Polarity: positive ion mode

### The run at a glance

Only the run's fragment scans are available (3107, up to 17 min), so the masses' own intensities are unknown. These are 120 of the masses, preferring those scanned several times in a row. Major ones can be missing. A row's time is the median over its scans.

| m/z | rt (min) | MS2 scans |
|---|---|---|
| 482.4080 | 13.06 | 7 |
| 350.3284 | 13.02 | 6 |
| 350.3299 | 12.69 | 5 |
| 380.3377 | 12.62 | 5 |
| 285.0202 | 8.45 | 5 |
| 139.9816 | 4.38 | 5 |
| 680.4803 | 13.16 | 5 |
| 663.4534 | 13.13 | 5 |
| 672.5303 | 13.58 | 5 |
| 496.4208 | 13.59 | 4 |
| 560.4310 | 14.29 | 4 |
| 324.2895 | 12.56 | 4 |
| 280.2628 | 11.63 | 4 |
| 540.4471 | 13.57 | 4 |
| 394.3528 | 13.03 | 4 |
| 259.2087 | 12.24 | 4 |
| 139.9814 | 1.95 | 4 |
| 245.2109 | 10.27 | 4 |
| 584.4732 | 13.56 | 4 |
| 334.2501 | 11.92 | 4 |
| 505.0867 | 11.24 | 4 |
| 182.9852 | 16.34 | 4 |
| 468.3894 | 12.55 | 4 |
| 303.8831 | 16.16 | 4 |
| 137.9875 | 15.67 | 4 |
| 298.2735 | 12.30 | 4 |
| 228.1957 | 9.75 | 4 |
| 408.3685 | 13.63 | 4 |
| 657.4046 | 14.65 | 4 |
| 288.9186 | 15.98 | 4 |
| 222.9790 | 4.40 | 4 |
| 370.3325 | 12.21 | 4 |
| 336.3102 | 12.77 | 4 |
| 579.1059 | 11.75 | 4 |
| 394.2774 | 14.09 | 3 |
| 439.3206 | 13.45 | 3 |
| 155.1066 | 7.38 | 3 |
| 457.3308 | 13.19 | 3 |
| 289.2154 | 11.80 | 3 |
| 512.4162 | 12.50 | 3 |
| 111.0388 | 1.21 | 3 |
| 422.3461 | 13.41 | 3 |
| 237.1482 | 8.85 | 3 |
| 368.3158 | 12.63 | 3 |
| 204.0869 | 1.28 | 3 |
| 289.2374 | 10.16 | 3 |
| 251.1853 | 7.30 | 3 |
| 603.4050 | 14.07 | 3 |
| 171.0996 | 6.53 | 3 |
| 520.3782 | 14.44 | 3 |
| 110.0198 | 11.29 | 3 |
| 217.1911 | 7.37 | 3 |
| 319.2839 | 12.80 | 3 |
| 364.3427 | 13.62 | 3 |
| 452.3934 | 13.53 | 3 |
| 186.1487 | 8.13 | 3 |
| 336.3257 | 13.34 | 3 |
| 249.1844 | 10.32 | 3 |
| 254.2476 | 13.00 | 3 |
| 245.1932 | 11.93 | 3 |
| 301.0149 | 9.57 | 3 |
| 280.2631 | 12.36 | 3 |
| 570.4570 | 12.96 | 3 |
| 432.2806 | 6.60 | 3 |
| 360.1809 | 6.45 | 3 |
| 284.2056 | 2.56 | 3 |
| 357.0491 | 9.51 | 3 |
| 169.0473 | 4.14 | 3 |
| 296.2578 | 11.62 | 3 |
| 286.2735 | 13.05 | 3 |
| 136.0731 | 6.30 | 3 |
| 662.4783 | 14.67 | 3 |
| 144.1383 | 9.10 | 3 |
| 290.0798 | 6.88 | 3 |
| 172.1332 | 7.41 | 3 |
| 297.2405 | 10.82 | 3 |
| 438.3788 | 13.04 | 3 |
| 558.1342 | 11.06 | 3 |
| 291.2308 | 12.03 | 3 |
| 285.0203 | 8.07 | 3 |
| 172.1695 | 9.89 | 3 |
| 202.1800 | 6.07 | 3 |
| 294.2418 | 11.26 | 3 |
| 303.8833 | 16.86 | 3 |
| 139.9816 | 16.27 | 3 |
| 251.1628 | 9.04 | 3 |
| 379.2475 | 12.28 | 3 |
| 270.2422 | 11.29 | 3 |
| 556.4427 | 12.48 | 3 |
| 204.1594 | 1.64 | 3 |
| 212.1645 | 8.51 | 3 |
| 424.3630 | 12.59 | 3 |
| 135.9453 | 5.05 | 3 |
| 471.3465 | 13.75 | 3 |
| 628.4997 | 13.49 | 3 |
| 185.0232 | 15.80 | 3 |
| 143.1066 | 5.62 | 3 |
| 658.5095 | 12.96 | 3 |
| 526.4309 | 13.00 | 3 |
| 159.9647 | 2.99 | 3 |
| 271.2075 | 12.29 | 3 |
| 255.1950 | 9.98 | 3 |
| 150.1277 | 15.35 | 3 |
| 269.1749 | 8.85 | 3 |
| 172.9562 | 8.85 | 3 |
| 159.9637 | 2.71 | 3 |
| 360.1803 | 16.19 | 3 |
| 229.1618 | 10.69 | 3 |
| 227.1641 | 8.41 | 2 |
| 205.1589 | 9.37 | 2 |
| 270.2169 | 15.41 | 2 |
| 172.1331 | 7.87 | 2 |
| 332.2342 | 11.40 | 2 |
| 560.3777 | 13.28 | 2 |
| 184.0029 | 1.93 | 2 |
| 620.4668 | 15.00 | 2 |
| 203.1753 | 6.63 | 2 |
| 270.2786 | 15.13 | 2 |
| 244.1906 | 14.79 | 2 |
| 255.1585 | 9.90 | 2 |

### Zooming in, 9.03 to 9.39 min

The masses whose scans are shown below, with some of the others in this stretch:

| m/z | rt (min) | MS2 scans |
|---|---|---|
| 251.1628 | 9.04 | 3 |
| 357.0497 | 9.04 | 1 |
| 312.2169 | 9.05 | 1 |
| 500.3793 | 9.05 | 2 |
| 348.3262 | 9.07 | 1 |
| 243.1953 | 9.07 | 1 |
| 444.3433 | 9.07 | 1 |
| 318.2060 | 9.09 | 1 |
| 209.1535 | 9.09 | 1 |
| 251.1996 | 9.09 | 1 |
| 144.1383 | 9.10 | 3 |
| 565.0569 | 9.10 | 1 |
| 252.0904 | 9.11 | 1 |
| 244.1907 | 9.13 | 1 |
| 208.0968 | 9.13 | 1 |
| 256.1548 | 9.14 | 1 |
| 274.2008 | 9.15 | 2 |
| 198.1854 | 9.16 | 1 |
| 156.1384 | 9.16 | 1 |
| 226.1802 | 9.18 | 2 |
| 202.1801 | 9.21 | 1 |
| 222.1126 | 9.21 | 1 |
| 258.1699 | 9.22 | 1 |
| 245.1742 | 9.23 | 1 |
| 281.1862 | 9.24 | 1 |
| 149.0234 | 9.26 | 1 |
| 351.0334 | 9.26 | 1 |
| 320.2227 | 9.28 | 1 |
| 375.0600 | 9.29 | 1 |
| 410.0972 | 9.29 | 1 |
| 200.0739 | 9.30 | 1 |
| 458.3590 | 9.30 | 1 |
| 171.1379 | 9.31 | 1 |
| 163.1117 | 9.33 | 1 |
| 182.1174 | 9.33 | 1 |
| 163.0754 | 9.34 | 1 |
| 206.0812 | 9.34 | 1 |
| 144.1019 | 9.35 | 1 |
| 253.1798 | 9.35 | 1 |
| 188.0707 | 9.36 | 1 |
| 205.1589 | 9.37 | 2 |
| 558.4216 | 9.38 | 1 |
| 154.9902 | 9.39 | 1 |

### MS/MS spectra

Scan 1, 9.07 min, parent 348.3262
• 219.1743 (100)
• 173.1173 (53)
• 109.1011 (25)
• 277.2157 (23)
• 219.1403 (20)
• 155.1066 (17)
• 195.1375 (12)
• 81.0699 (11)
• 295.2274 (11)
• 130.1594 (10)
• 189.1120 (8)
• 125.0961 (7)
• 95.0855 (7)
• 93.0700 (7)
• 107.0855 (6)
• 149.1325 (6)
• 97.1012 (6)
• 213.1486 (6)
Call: The ion is C23H42NO+.
Peak assignments: 81.0699: C6H9+ | 93.0700: C7H9+ | 95.0855: C7H11+ | 97.1012: C7H13+ | 107.0855: C8H11+ | 109.1011: C8H13+ | 125.0961: C8H13O+ | 130.1594: C8H20N+ | 149.1325: C11H17+ | 219.1743: C15H23O+

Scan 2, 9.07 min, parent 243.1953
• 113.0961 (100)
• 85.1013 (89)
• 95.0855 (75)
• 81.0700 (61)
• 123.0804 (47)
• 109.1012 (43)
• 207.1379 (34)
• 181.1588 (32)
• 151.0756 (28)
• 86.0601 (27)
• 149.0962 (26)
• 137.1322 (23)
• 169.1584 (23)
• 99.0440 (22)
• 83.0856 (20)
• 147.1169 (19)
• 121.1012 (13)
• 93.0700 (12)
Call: Likely formula C14H26O3 ([M+H]+, ion C14H27O3+).
Peak assignments: 81.0700: C6H9+ | 83.0856: C6H11+ | 85.1013: C6H13+ | 93.0700: C7H9+ | 95.0855: C7H11+ | 99.0440: C5H7O2+ | 109.1012: C8H13+ | 113.0961: C7H13O+ | 121.1012: C9H13+ | 123.0804: C8H11O+ | 137.1322: C10H17+ | 147.1169: C11H15+ | 169.1584: C11H21O+ | 181.1588: C12H21O+

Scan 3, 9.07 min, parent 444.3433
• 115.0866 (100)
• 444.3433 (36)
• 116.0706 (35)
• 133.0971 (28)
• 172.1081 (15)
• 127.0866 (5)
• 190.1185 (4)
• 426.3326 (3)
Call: Likely formula C23H45N3O5 ([M+H]+, ion C23H46N3O5+).
Candidates for C23H45N3O5 [M+H]+, with the chance of each: CCCCCCCCCCCCCC(O)CC(=O)NCC(=O)NC(CCCN)C(=O)O (in silico), p=21% | something else, p=79%
Peak assignments: 115.0866: C5H11N2O+ | 116.0706: C5H10NO2+ | 127.0866: C6H11N2O+ | 133.0971: C5H13N2O2+ | 172.1081: C7H14N3O2+ | 190.1185: C7H16N3O3+ | 444.3433: precursor

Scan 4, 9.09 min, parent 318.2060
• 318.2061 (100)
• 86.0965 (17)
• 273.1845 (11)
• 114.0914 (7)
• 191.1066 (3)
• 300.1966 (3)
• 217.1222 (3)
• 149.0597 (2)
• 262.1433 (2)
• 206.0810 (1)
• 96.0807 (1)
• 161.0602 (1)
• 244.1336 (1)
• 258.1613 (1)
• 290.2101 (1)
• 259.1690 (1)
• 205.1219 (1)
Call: The ion is C19H28NO3+.
Peak assignments: 86.0965: C5H12N+ | 96.0807: C6H10N+ | 114.0914: C6H12NO+ | 149.0597: C9H9O2+ | 161.0602: C10H9O2+ | 191.1066: C12H15O2+ | 206.0810: C11H12NO3+ | 217.1222: C14H17O2+ | 244.1336: C15H18NO2+ | 262.1433: C15H20NO3+ | 273.1845: C18H25O2+ | 300.1966: C19H26NO2+ | 318.2061: precursor

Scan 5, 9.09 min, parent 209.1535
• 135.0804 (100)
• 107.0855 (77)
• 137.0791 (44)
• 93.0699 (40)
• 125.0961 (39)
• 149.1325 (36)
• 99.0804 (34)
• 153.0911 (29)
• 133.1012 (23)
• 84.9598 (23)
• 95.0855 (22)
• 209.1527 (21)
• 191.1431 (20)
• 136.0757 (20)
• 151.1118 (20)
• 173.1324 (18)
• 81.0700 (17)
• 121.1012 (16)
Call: The ion is C13H21O2+.
Peak assignments: 81.0700: C6H9+ | 93.0699: C7H9+ | 95.0855: C7H11+ | 99.0804: C6H11O+ | 107.0855: C8H11+ | 121.1012: C9H13+ | 125.0961: C8H13O+ | 133.1012: C10H13+ | 135.0804: C9H11O+ | 149.1325: C11H17+ | 151.1118: C10H15O+ | 153.0911: C9H13O2+ | 173.1324: C13H17+ | 191.1431: C13H19O+ | 209.1527: precursor

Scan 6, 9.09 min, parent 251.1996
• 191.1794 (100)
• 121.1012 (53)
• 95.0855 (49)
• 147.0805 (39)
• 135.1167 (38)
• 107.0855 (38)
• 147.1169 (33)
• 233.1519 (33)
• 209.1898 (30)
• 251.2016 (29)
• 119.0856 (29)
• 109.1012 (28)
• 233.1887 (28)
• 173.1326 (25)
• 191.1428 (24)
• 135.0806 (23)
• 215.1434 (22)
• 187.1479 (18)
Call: The ion is C16H27O2+.
Peak assignments: 95.0855: C7H11+ | 107.0855: C8H11+ | 109.1012: C8H13+ | 119.0856: C9H11+ | 121.1012: C9H13+ | 135.0806: C9H11O+ | 135.1167: C10H15+ | 147.1169: C11H15+ | 173.1326: C13H17+ | 187.1479: C14H19+ | 191.1428: C13H19O+ | 191.1794: C14H23+ | 209.1898: C14H25O+ | 233.1887: C16H25O+ | 251.2016: precursor

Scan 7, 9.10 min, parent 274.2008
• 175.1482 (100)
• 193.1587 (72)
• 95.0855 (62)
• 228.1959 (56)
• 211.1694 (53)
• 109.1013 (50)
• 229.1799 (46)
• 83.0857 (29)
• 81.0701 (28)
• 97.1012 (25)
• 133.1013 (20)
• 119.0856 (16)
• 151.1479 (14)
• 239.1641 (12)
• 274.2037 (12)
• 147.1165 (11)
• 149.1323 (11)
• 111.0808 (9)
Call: The ion is C14H28NO4+.
Peak assignments: 81.0701: C6H9+ | 83.0857: C6H11+ | 95.0855: C7H11+ | 97.1012: C7H13+ | 109.1013: C8H13+ | 111.0808: C7H11O+ | 119.0856: C9H11+ | 133.1013: C10H13+ | 147.1165: C11H15+ | 149.1323: C11H17+ | 151.1479: C11H19+ | 175.1482: C13H19+ | 193.1587: C13H21O+ | 211.1694: C13H23O2+ | 228.1959: C13H26NO2+ | 229.1799: C13H25O3+ | 239.1641: C14H23O3+ | 274.2037: precursor

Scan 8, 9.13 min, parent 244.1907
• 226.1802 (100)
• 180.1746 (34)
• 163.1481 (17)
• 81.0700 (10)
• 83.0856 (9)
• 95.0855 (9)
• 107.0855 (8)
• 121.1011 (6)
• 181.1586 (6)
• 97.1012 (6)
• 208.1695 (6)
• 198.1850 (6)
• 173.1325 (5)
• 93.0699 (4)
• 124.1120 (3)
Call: Likely formula C13H25NO3 ([M+H]+, ion C13H26NO3+). Likely class: Fatty Acyls.
Candidates for C13H25NO3 [M+H]+, with the chance of each: 13-amino-13-oxotridecanoic acid, NC(=O)CCCCCCCCCCCC(=O)O (in silico), p=21% | something else, p=79%
Peak assignments: 81.0700: C6H9+ | 83.0856: C6H11+ | 95.0855: C7H11+ | 97.1012: C7H13+ | 107.0855: C8H11+ | 121.1011: C9H13+ | 163.1481: C12H19+ | 173.1325: C13H17+ | 180.1746: C12H22N+ | 181.1586: C12H21O+ | 198.1850: C12H24NO+ | 208.1695: C13H22NO+ | 226.1802: C13H24NO2+

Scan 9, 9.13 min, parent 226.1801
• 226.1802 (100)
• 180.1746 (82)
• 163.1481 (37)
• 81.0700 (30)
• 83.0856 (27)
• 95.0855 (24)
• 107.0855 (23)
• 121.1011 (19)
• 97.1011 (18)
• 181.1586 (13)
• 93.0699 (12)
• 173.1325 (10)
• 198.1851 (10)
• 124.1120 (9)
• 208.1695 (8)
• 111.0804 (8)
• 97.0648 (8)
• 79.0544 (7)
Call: Elutes with scan 8, and together they fit one molecule, C13H25NO3, as [M+H]+ there and [M+H-H2O]+ here. So this ion is probably C13H24NO2+.
Peak assignments: 79.0544: C6H7+ | 81.0700: C6H9+ | 83.0856: C6H11+ | 93.0699: C7H9+ | 95.0855: C7H11+ | 97.0648: C6H9O+ | 97.1011: C7H13+ | 107.0855: C8H11+ | 111.0804: C7H11O+ | 121.1011: C9H13+ | 124.1120: C8H14N+ | 163.1481: C12H19+ | 173.1325: C13H17+ | 180.1746: C12H22N+ | 181.1586: C12H21O+ | 208.1695: C13H22NO+ | 226.1802: precursor

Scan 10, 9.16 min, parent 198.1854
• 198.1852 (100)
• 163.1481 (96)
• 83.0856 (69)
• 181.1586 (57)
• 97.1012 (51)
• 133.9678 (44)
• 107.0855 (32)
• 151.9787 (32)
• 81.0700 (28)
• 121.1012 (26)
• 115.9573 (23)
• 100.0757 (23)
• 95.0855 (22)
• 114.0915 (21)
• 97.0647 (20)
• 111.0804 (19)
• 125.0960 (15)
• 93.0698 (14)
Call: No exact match. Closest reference: 3-hydroxylauric acid, CCCCCCCCCC(O)CC(=O)O ([M+H-H2O]+ 199.1693), shifted by -0.9840 (+HN -O). Ion formula C12H24NO+. Reads as O replaced by NH (such as acid to amide). The formula is firmer than the structure.
Peak assignments: 81.0700: C6H9+ | 83.0856: C6H11+ | 93.0698: C7H9+ | 95.0855: C7H11+ | 97.0647: C6H9O+ | 97.1012: C7H13+ | 100.0757: C5H10NO+ | 107.0855: C8H11+ | 111.0804: C7H11O+ | 114.0915: C6H12NO+ | 121.1012: C9H13+ | 125.0960: C8H13O+ | 163.1481: C12H19+ | 181.1586: C12H21O+ | 198.1852: precursor

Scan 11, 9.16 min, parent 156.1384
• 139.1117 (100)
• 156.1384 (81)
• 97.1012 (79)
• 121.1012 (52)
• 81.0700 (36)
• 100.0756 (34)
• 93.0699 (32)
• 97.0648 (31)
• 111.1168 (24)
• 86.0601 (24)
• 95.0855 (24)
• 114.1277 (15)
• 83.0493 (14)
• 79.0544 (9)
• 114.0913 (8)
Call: The ion is C9H18NO+.
Peak assignments: 79.0544: C6H7+ | 81.0700: C6H9+ | 83.0493: C5H7O+ | 86.0601: C4H8NO+ | 93.0699: C7H9+ | 95.0855: C7H11+ | 97.0648: C6H9O+ | 97.1012: C7H13+ | 100.0756: C5H10NO+ | 111.1168: C8H15+ | 114.0913: C6H12NO+ | 114.1277: C7H16N+ | 121.1012: C9H13+ | 139.1117: C9H15O+ | 156.1384: precursor

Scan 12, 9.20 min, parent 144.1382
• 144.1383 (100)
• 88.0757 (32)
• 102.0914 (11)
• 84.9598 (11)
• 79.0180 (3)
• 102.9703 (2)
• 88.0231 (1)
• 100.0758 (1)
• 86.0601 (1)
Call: Likely formula C8H17NO ([M+H]+, ion C8H18NO+). Likely class: Fatty Acyls.
Candidates for C8H17NO [M+H]+, with the chance of each: Octanamide, CCCCCCCC(N)=O, p=50% | something else, p=50%
Peak assignments: 88.0757: C4H10NO+ | 100.0758: C5H10NO+ | 102.0914: C5H12NO+ | 144.1383: precursor

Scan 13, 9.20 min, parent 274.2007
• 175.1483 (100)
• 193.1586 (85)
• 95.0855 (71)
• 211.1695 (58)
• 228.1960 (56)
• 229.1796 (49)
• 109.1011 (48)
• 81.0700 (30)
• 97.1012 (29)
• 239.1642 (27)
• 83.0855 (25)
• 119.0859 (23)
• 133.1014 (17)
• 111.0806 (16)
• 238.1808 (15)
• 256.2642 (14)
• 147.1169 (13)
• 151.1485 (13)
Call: The ion is C14H28NO4+.
Peak assignments: 81.0700: C6H9+ | 83.0855: C6H11+ | 95.0855: C7H11+ | 97.1012: C7H13+ | 109.1011: C8H13+ | 111.0806: C7H11O+ | 119.0859: C9H11+ | 133.1014: C10H13+ | 147.1169: C11H15+ | 151.1485: C11H19+ | 175.1483: C13H19+ | 193.1586: C13H21O+ | 211.1695: C13H23O2+ | 228.1960: C13H26NO2+ | 229.1796: C13H25O3+ | 238.1808: C14H24NO2+ | 239.1642: C14H23O3+

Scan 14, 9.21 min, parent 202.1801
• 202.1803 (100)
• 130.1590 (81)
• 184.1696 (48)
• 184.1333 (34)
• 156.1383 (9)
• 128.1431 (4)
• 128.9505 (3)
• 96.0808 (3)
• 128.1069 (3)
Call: The ion is C11H24NO2+.
Peak assignments: 128.1431: C8H18N+ | 130.1590: C8H20N+ | 156.1383: C9H18NO+ | 184.1696: C11H22NO+ | 202.1803: precursor

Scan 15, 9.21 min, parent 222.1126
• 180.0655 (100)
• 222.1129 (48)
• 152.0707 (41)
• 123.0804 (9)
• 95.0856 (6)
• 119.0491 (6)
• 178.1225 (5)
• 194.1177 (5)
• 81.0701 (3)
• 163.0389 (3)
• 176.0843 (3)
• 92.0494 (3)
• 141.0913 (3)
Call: Likely formula C12H15NO3 ([M+H]+, ion C12H16NO3+).
Peak assignments: 95.0856: C7H11+ | 119.0491: C8H7O+ | 123.0804: C8H11O+ | 152.0707: C8H10NO2+ | 178.1225: C11H16NO+ | 180.0655: C9H10NO3+ | 194.1177: C11H16NO2+ | 222.1129: precursor

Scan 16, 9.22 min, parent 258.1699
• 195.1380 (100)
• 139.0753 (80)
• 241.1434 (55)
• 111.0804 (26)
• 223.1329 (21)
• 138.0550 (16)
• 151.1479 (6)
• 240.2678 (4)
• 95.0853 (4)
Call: The ion is C13H24NO4+.
Peak assignments: 111.0804: C7H11O+ | 139.0753: C8H11O2+ | 151.1479: C11H19+ | 195.1380: C12H19O2+ | 223.1329: C13H19O3+ | 241.1434: C13H21O4+

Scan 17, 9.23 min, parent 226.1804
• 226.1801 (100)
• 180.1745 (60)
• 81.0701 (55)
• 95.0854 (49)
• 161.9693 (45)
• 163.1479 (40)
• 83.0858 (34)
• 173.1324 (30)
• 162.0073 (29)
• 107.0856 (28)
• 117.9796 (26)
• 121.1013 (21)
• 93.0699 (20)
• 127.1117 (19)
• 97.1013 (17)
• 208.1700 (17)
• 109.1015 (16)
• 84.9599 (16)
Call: Elutes with scan 8, and the two masses fit one molecule, C13H25NO3, as [M+H]+ there and [M+H-H2O]+ here. The ion is then C13H24NO2+.
Candidates, with the chance of each: 13-amino-13-oxotridecanoic acid, NC(=O)CCCCCCCCCCCC(=O)O as [M+H-H2O]+ (in silico), p=9% | azacyclotetradecane-2,14-dione, O=C1CCCCCCCCCCCC(=O)N1 as [M+H]+, p=5% | something else, p=86%
Peak assignments: 81.0701: C6H9+ | 83.0858: C6H11+ | 93.0699: C7H9+ | 95.0854: C7H11+ | 97.1013: C7H13+ | 107.0856: C8H11+ | 109.1015: C8H13+ | 121.1013: C9H13+ | 127.1117: C8H15O+ | 163.1479: C12H19+ | 173.1324: C13H17+ | 180.1745: C12H22N+ | 208.1700: C13H22NO+ | 226.1801: precursor

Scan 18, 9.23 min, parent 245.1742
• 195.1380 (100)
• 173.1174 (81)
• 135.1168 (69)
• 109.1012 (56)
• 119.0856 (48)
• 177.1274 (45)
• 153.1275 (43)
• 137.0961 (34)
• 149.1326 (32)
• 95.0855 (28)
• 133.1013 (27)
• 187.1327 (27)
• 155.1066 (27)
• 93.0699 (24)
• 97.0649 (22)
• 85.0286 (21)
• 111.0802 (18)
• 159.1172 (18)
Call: Likely formula C13H24O4 ([M+H]+, ion C13H25O4+).
Peak assignments: 85.0286: C4H5O2+ | 93.0699: C7H9+ | 95.0855: C7H11+ | 97.0649: C6H9O+ | 109.1012: C8H13+ | 111.0802: C7H11O+ | 119.0856: C9H11+ | 133.1013: C10H13+ | 135.1168: C10H15+ | 149.1326: C11H17+ | 153.1275: C10H17O+ | 155.1066: C9H15O2+ | 159.1172: C12H15+ | 173.1174: C9H17O3+ | 177.1274: C12H17O+ | 187.1327: C10H19O3+ | 195.1380: C12H19O2+

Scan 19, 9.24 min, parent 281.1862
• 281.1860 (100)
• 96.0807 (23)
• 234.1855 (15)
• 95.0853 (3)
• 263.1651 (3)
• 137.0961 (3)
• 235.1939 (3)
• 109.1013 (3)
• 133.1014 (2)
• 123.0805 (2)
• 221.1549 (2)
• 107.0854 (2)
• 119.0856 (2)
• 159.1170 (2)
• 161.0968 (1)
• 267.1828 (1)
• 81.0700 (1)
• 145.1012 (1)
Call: Ranked ion formulas (unconfirmed): C15H25N2O3+, score 0.59. If right, neutral C15H24N2O3, [M+H]+. Under C15H25N2O3+: fragments: 161.0968 C11H13O+, 159.1170 C12H15+, 145.1012 C11H13+, 137.0961 C9H13O+, 133.1014 C10H13+, 123.0805 C8H11O+, 119.0856 C9H11+, 109.1013 C8H13+, 107.0854 C8H11+, 96.0807 C6H10N+, 95.0853 C7H11+, 81.0700 C6H9+.

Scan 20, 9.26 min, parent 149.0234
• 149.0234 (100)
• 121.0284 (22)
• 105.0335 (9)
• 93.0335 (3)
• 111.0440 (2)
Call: The ion is C8H5O3+.
Peak assignments: 93.0335: C6H5O+ | 105.0335: C7H5O+ | 121.0284: C7H5O2+ | 149.0234: precursor

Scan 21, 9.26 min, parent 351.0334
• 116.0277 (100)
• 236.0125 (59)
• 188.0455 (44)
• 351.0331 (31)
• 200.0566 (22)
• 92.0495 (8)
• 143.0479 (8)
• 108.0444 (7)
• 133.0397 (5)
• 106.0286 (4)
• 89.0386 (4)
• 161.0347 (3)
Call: Small ions: 108.0444 C6H6NO+, 92.0495 C6H6N+.

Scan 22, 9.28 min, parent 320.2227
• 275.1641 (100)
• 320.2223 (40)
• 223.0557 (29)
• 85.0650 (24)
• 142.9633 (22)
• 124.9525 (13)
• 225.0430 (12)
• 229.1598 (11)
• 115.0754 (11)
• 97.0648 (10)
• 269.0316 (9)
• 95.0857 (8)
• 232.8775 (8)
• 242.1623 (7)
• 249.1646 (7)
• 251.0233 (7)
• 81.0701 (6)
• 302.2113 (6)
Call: Best ion formula, uncertain: C19H30NO3+.
Peak assignments: 81.0701: C6H9+ | 85.0650: C5H9O+ | 95.0857: C7H11+ | 97.0648: C6H9O+ | 115.0754: C6H11O2+ | 229.1598: C16H21O+ | 249.1646: C19H21+ | 275.1641: C17H23O3+ | 302.2113: C19H28NO2+ | 320.2223: precursor

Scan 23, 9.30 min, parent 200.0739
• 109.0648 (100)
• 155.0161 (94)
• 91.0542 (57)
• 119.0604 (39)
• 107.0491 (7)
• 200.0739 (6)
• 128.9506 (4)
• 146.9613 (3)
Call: The ion is C9H14NO2S+. Likely class: Benzene and substituted derivatives.
Peak assignments: 91.0542: C7H7+ | 107.0491: C7H7O+ | 109.0648: C7H9O+ | 155.0161: C7H7O2S+ | 200.0739: precursor

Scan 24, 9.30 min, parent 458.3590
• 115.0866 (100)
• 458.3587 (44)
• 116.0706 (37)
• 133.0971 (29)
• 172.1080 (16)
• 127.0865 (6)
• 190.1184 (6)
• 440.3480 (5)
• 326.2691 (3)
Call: Likely formula C24H47N3O5 ([M+H]+, ion C24H48N3O5+).
Candidates for C24H47N3O5 [M+H]+, with the chance of each: CCCCCCCCCCCCCCC(O)CC(=O)NCC(=O)NC(CCCN)C(=O)O (in silico), p=22% | something else, p=78%
Peak assignments: 115.0866: C5H11N2O+ | 116.0706: C5H10NO2+ | 127.0865: C6H11N2O+ | 133.0971: C5H13N2O2+ | 172.1080: C7H14N3O2+ | 190.1184: C7H16N3O3+ | 440.3480: C24H46N3O4+ | 458.3587: precursor

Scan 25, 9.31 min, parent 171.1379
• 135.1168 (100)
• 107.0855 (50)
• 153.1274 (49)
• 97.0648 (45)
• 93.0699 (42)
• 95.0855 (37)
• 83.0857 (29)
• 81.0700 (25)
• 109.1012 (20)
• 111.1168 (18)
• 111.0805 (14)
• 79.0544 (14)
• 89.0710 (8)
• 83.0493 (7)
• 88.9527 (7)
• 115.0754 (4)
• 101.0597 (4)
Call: Likely formula C10H18O2 ([M+H]+, ion C10H19O2+).
Candidates for C10H18O2 [M+H]+, with the chance of each: 3-propan-2-ylheptane-2,6-dione, CC(=O)CCC(C(C)=O)C(C)C, p=21% | delta-Decalactone, CCCCCC1CCCC(=O)O1, p=8% | decane-2,9-dione, CC(=O)CCCCCCC(C)=O, p=4% | something else, p=67%
Peak assignments: 79.0544: C6H7+ | 81.0700: C6H9+ | 83.0493: C5H7O+ | 83.0857: C6H11+ | 93.0699: C7H9+ | 95.0855: C7H11+ | 97.0648: C6H9O+ | 107.0855: C8H11+ | 109.1012: C8H13+ | 111.0805: C7H11O+ | 111.1168: C8H15+ | 115.0754: C6H11O2+ | 135.1168: C10H15+ | 153.1274: C10H17O+

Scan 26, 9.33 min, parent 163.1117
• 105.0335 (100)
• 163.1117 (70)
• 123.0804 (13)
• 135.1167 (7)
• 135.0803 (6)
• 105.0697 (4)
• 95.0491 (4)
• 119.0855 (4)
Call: The ion is C11H15O+.
Peak assignments: 105.0335: C7H5O+ | 105.0697: C8H9+ | 123.0804: C8H11O+ | 135.0803: C9H11O+ | 135.1167: C10H15+ | 163.1117: precursor

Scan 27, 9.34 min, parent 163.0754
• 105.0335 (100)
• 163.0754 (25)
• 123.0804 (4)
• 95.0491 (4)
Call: The ion is C10H11O2+.
Peak assignments: 105.0335: C7H5O+ | 163.0754: precursor

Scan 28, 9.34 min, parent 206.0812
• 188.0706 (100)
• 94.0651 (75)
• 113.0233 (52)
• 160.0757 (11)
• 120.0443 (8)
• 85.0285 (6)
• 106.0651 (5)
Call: Likely formula C11H11NO3 ([M+H]+, ion C11H12NO3+).
Peak assignments: 85.0285: C4H5O2+ | 94.0651: C6H8N+ | 106.0651: C7H8N+ | 113.0233: C5H5O3+ | 120.0443: C7H6NO+ | 160.0757: C10H10NO+ | 188.0706: C11H10NO2+

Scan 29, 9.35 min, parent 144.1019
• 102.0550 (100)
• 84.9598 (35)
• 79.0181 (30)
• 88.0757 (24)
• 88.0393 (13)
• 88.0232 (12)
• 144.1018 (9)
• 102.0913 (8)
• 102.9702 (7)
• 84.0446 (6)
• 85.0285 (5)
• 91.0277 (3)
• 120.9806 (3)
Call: The ion is C7H14NO2+.
Peak assignments: 79.0181: C5H3O+ | 84.0446: C4H6NO+ | 85.0285: C4H5O2+ | 88.0393: C3H6NO2+ | 88.0757: C4H10NO+ | 102.0550: C4H8NO2+ | 102.0913: C5H12NO+ | 144.1018: precursor

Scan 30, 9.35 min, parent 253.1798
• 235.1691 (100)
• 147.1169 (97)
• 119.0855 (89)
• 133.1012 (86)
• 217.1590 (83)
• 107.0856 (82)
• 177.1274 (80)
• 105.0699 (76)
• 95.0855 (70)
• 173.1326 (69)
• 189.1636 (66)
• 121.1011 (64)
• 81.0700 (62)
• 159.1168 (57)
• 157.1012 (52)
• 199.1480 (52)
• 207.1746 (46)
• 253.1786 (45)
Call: The ion is C15H25O3+.
Peak assignments: 81.0700: C6H9+ | 95.0855: C7H11+ | 105.0699: C8H9+ | 107.0856: C8H11+ | 119.0855: C9H11+ | 121.1011: C9H13+ | 133.1012: C10H13+ | 147.1169: C11H15+ | 157.1012: C12H13+ | 159.1168: C12H15+ | 173.1326: C13H17+ | 177.1274: C12H17O+ | 189.1636: C14H21+ | 199.1480: C15H19+ | 207.1746: C14H23O+ | 217.1590: C15H21O+ | 235.1691: C15H23O2+ | 253.1786: precursor

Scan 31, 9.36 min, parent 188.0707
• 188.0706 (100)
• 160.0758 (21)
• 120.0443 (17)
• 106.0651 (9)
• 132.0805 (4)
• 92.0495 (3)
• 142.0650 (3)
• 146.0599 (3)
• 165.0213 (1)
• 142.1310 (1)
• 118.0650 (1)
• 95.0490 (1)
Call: Comes out with scan 28, and the two masses fit one molecule, C11H11NO3, as [M+H]+ there and [M+H-H2O]+ here. So this ion is probably C11H10NO2+.
Peak assignments: 92.0495: C6H6N+ | 106.0651: C7H8N+ | 120.0443: C7H6NO+ | 132.0805: C9H10N+ | 142.0650: C10H8N+ | 146.0599: C9H8NO+ | 160.0758: C10H10NO+ | 188.0706: precursor

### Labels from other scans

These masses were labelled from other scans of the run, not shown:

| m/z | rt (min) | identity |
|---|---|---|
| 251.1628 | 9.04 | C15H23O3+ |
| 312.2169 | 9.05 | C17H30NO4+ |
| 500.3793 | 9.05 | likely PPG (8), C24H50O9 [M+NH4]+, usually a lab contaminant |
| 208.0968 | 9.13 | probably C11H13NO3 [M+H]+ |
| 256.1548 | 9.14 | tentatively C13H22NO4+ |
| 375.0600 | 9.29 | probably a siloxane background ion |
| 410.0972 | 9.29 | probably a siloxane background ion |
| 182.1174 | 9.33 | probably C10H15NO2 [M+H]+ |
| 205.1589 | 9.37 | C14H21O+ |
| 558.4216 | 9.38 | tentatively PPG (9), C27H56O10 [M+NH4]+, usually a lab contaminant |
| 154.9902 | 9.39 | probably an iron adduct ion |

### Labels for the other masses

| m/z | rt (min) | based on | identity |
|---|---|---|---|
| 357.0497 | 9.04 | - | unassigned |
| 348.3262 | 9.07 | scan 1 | C23H42NO+ |
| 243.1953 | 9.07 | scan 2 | probably C14H26O3 [M+H]+ |
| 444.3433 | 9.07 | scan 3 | probably C23H45N3O5 [M+H]+ |
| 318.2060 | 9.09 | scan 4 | C19H28NO3+ |
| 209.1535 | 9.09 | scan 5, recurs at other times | C13H21O2+ (perhaps background, or a peak's tail) |
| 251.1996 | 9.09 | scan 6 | C16H27O2+ |
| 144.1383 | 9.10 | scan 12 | probably C8H17NO [M+H]+ |
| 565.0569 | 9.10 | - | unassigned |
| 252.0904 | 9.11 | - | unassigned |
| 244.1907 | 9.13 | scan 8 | probably C13H25NO3 [M+H]+ |
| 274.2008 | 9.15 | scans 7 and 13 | C14H28NO4+ |
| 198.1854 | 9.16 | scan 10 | C12H24NO+ |
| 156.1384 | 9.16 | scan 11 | C9H18NO+ |
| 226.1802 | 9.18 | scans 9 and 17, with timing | probably [M+H-H2O]+ of the molecule that gives 244.1907 (C13H25NO3) |
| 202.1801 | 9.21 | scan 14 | C11H24NO2+ |
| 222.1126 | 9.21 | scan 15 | probably C12H15NO3 [M+H]+ |
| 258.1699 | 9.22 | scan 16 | C13H24NO4+ |
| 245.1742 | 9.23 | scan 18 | probably C13H24O4 [M+H]+ |
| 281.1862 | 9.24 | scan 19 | unassigned |
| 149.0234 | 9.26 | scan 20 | C8H5O3+ |
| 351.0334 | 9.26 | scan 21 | unassigned |
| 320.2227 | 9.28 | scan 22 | tentatively C19H30NO3+ |
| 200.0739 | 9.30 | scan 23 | C9H14NO2S+ |
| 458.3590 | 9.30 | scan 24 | probably C24H47N3O5 [M+H]+ |
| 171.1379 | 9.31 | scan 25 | probably C10H18O2 [M+H]+ |
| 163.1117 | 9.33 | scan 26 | C11H15O+ |
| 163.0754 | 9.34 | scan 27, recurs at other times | C10H11O2+ (perhaps background, or a peak's tail) |
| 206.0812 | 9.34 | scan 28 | probably C11H11NO3 [M+H]+ |
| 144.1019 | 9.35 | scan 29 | C7H14NO2+ |
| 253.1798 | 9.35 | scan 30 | C15H25O3+ |
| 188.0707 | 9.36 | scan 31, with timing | probably [M+H-H2O]+ of the molecule that gives 206.0812 (C11H11NO3) |

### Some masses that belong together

- At 9.13 min, 2 masses probably come from one molecule, C13H25NO3: 244.1907 [M+H]+ and 226.1802 [M+H-H2O]+.
- At 9.34 min, 2 masses probably come from one molecule, C11H11NO3: 206.0812 [M+H]+ and 188.0707 [M+H-H2O]+.